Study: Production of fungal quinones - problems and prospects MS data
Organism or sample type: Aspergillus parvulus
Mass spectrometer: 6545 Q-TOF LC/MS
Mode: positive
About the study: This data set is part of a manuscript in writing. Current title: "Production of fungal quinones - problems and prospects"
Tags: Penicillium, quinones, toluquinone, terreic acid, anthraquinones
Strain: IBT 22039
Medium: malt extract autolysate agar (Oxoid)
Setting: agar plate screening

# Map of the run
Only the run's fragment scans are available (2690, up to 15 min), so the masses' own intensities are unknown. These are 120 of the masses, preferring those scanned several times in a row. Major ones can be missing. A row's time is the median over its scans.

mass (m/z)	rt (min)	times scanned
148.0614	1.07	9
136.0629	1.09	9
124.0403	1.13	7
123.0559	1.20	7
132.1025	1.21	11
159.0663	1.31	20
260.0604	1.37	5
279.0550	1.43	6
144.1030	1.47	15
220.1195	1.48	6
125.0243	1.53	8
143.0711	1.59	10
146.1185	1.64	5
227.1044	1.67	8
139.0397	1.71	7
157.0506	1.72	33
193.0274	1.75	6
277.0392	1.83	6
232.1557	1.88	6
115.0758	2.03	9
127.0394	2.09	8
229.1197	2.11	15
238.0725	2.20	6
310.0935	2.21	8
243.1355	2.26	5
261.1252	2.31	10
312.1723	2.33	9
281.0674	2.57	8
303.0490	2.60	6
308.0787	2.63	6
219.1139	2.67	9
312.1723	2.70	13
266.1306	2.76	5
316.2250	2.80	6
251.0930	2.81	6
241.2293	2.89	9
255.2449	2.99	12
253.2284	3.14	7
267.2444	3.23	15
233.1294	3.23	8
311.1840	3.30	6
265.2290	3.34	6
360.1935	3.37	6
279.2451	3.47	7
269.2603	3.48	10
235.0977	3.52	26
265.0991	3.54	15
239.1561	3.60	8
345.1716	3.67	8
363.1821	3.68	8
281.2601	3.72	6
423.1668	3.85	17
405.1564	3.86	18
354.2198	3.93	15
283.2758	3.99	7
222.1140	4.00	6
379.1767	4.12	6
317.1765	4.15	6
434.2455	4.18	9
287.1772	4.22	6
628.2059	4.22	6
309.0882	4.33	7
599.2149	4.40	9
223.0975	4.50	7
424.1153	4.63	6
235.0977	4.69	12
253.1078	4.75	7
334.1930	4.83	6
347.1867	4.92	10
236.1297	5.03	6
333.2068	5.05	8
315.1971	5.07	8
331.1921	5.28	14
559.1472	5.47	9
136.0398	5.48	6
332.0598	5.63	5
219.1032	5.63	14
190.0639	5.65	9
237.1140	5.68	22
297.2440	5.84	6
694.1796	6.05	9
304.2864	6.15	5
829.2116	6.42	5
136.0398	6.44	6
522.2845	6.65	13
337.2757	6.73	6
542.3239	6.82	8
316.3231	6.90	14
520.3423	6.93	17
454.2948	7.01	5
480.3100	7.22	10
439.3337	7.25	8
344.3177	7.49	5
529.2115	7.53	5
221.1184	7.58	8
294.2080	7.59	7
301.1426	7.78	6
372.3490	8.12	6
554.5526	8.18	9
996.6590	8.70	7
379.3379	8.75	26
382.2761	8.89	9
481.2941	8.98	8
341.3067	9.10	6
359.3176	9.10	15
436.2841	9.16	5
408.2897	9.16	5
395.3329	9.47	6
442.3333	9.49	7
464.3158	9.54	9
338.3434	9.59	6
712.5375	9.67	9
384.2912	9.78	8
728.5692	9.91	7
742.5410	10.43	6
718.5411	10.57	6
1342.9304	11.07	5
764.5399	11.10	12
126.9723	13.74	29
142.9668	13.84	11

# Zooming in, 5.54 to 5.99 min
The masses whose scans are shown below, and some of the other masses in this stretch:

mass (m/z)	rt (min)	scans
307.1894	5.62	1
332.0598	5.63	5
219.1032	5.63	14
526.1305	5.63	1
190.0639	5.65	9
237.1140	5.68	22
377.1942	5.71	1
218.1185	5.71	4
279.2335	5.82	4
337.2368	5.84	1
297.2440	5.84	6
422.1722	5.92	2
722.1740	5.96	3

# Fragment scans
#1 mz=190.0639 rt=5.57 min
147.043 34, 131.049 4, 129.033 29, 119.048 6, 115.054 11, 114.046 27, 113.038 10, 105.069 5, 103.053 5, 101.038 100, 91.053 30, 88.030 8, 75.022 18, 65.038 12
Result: Fragments with one fitting formula: 115.054 C9H7+, 101.038 C8H5+, 65.038 C5H5+. Ranked ion formulas (unconfirmed): C7H13NO3P+, score 0.35; C8H13ClNO2+, score 0.12. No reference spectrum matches.

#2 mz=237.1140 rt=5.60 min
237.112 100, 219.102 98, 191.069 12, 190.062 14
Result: Likely formula C13H16O4 ([M+H]+, ion C13H17O4+). A better scan would help confirm this.
Peak assignments:
  237.112 = precursor
  219.102 = C13H15O3+ (loss of H2O)
  191.069 = C11H11O3+ (loss of C2H6O)
  190.062 = C11H10O3+•

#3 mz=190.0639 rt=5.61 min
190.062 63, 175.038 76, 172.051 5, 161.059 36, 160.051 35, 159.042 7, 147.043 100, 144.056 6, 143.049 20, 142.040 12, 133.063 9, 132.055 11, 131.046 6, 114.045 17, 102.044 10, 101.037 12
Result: Probably not a sample metabolite as such: calcium adduct ion, CaC5H14N2O3+.

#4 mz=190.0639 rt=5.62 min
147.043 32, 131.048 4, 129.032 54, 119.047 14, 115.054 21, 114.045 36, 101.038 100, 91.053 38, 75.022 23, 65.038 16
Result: Fragments with one fitting formula: 115.054 C9H7+, 101.038 C8H5+, 65.038 C5H5+. No formula scored well. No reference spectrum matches.

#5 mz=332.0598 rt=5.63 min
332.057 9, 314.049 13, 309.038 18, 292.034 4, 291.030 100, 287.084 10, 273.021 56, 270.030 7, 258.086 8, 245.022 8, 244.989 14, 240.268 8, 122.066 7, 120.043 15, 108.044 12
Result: Fragments with one fitting formula: 108.044 C6H6NO+. Ranked ion formulas (unconfirmed): C15H12FN3O3P+, score 0.28; C16H14NO5S+, score 0.28; C16H12ClFN3O2+, score 0.08. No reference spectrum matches.

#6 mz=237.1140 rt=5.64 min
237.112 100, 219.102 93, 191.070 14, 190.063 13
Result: Composition C13H17O4+; not identified further. A better scan would help confirm this.

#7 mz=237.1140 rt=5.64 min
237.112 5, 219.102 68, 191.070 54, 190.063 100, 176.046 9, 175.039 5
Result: Likely formula C13H16O4 ([M+H]+, ion C13H17O4+).
Peak assignments:
  237.112 = precursor
  219.102 = C13H15O3+ (loss of H2O)
  191.070 = C11H11O3+ (loss of C2H6O)
  175.039 = C10H7O3+

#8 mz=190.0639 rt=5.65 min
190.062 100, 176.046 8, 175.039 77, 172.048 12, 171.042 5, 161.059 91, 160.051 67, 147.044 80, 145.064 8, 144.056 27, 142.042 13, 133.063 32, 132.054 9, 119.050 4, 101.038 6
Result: Probably not a sample metabolite as such: calcium adduct ion, CaC5H14N2O3+.

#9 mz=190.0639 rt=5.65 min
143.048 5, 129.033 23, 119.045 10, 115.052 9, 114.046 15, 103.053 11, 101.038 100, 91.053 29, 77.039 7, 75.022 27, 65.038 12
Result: Fragments with one fitting formula: 101.038 C8H5+, 65.038 C5H5+. Ranked ion formulas (unconfirmed): C7H13NO3P+, score 0.33; C8H13ClNO2+, score 0.16. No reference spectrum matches.

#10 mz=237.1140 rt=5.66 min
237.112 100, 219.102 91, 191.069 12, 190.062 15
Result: Likely formula C13H16O4 ([M+H]+, ion C13H17O4+). A better scan would help confirm this.
Peak assignments:
  237.112 = precursor
  219.102 = C13H15O3+ (loss of H2O)
  191.069 = C11H11O3+ (loss of C2H6O)
  190.062 = C11H10O3+•

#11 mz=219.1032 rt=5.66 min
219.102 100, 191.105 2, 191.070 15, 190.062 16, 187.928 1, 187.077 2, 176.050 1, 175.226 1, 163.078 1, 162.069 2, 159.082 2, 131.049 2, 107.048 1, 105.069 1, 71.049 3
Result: Composition C13H15O3+; not identified further. This ion alone may not settle the call.
Peak assignments:
  219.102 = precursor
  191.105 = C12H15O2+ (loss of CO)
  191.070 = C11H11O3+ (loss of C2H4)
  131.049 = C9H7O+ (loss of C4H8O2)
  107.048 = C7H7O+ (loss of C6H8O2)
  105.069 = C8H9+ (loss of C5H6O3)
  71.049 = C4H7O+ (loss of C9H8O2)

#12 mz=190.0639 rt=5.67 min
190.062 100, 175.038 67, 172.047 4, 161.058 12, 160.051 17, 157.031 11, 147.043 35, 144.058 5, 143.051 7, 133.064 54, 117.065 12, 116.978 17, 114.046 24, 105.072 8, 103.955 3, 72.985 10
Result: Losses from the precursor: CH2O to 160.051. Ranked ion formulas (unconfirmed): C7H13NO3P+, score 0.17; C8H13ClNO2+, score 0.12. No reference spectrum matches.

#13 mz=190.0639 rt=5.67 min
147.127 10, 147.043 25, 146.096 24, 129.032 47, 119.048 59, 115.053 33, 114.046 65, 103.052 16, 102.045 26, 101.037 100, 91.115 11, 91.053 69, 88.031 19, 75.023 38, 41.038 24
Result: Fragments with one fitting formula: 41.038 C3H5+. Ranked ion formulas (unconfirmed): C7H13NO3P+, score 0.36. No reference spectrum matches.

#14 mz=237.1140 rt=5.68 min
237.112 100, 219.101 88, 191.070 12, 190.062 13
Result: Likely formula C13H16O4 ([M+H]+, ion C13H17O4+). A better scan would help confirm this.
Peak assignments:
  237.112 = precursor
  219.101 = C13H15O3+ (loss of H2O)
  191.070 = C11H11O3+ (loss of C2H6O)
  190.062 = C11H10O3+•

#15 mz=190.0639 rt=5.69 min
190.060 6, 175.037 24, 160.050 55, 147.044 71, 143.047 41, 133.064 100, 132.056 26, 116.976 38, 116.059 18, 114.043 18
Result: Losses from the precursor: CH2O to 160.050. Ranked ion formulas (unconfirmed): C7H13NO3P+, score 0.27; C8H13ClNO2+, score 0.11. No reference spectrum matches.

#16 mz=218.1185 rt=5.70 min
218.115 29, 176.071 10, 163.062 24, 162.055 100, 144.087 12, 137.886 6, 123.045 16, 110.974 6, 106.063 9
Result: Best ion formula, uncertain: C13H16NO2+. A better scan would help confirm this.

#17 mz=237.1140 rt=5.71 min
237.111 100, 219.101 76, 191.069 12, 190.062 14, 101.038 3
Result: Likely formula C13H16O4 ([M+H]+, ion C13H17O4+). A better scan would help confirm this.
Peak assignments:
  237.111 = precursor
  219.101 = C13H15O3+ (loss of H2O)
  191.069 = C11H11O3+ (loss of C2H6O)
  190.062 = C11H10O3+•
  101.038 = C8H5+ (loss of C5H12O4)

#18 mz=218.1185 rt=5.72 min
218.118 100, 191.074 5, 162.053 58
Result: Likely formula C13H15NO2 ([M+H]+, ion C13H16NO2+).
Peak assignments:
  218.118 = precursor
  162.053 = C9H8NO2+ (loss of C4H8)

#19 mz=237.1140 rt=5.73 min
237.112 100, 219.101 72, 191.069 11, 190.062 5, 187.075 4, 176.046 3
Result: Likely formula C13H16O4 ([M+H]+, ion C13H17O4+). A better scan would help confirm this.
Peak assignments:
  237.112 = precursor
  219.101 = C13H15O3+ (loss of H2O)
  191.069 = C11H11O3+ (loss of C2H6O)

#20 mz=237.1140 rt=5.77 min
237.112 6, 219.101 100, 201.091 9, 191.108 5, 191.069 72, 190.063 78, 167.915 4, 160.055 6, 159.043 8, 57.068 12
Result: Likely formula C13H16O4 ([M+H]+, ion C13H17O4+). A better scan would help confirm this.
Possible structures for C13H18O5 [M+H-H2O]+ (probability):
  16% Phomalone, CCCC(=O)c1c(OC)cc(O)c(CCO)c1O
  84% not listed
Peak assignments:
  237.112 = precursor
  219.101 = C13H15O3+ (loss of H2O)
  201.091 = C13H13O2+ (loss of 2 H2O)
  191.069 = C11H11O3+ (loss of C2H6O)
  159.043 = C10H7O2+

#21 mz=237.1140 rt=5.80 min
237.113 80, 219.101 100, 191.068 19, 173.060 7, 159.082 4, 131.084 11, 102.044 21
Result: Losses from the precursor: H2O to 219.101. Ranked ion formulas (unconfirmed): C13H17O4+, score 0.95. The first would be C13H16O4 as [M+H]+. Under C13H17O4+: fragment formulas: 219.101 C13H15O3+, 191.068 C11H11O3+, 131.084 C10H11+. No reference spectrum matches.

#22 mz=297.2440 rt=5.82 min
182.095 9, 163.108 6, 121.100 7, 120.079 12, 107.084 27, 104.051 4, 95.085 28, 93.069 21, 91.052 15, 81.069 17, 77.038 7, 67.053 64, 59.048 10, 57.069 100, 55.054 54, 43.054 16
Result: Fragments with one fitting formula: 95.085 C7H11+, 93.069 C7H9+, 81.069 C6H9+, 77.038 C6H5+, 59.048 C3H7O+, 57.069 C4H9+, 55.054 C4H7+, 43.054 C3H7+. No formula scored well. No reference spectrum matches.

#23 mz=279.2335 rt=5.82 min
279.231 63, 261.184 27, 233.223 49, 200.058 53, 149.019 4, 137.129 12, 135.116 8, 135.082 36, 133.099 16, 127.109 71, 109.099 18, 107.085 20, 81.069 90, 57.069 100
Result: Best ion formula, uncertain: C18H31O2+. A better scan would help confirm this.

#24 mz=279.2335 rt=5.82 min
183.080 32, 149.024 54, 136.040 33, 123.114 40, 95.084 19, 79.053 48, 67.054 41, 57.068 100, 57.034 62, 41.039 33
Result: Best ion formula, uncertain: C18H31O2+. Some main peaks are unassigned, so the spectrum may be mixed.

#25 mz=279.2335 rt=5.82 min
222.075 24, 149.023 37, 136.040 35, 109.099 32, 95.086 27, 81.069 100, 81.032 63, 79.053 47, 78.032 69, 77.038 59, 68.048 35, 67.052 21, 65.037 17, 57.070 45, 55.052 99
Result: Best ion formula, uncertain: C18H31O2+. A better scan would help confirm this. Some main peaks are unassigned, so the spectrum may be mixed.

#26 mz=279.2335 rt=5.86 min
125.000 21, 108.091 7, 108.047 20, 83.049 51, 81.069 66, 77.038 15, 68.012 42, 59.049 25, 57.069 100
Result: Best ion formula, uncertain: C18H31O2+.
Peak assignments:
  83.049 = C5H7O+ (loss of C13H24O)
  81.069 = C6H9+ (loss of C12H22O2)
  77.038 = C6H5+
  59.049 = C3H7O+
  57.069 = C4H9+

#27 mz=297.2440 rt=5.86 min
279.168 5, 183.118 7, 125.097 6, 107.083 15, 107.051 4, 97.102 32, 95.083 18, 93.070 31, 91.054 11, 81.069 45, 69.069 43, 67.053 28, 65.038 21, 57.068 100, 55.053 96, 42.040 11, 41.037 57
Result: Composition C18H33O3+; not identified further. A better scan would help confirm this.
Peak assignments:
  93.070 = C7H9+
  91.054 = C7H7+
  81.069 = C6H9+
  69.069 = C5H9+
  67.053 = C5H7+
  65.038 = C5H5+
  55.053 = C4H7+

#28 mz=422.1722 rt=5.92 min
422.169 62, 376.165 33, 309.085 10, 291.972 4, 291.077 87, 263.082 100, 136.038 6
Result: Likely formula C23H23N3O5 ([M+H]+, ion C23H24N3O5+). A better scan would help confirm this.
Peak assignments:
  422.169 = precursor
  376.165 = C22H22N3O3+ (loss of CH2O2)
  309.085 = C17H13N2O4+ (loss of C6H11NO)
  136.038 = C7H6NO2+

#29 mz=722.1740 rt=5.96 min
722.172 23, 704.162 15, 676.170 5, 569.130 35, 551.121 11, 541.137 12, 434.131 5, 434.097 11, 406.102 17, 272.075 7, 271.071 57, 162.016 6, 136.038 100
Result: Ranked ion formulas (unconfirmed): C28H37NO19P+, score 0.47. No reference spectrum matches.

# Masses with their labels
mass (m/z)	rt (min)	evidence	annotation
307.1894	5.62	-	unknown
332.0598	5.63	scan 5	unknown
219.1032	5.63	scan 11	probably C13H15O3+
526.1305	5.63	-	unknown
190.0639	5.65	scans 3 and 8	probably a calcium adduct ion
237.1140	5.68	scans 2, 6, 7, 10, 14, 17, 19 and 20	probably C13H16O4 [M+H]+
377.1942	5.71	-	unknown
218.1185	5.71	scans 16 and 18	probably C13H15NO2 [M+H]+
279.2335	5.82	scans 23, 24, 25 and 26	tentatively C18H31O2+
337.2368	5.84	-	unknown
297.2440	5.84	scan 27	probably C18H33O3+
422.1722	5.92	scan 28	probably C23H23N3O5 [M+H]+
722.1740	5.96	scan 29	unknown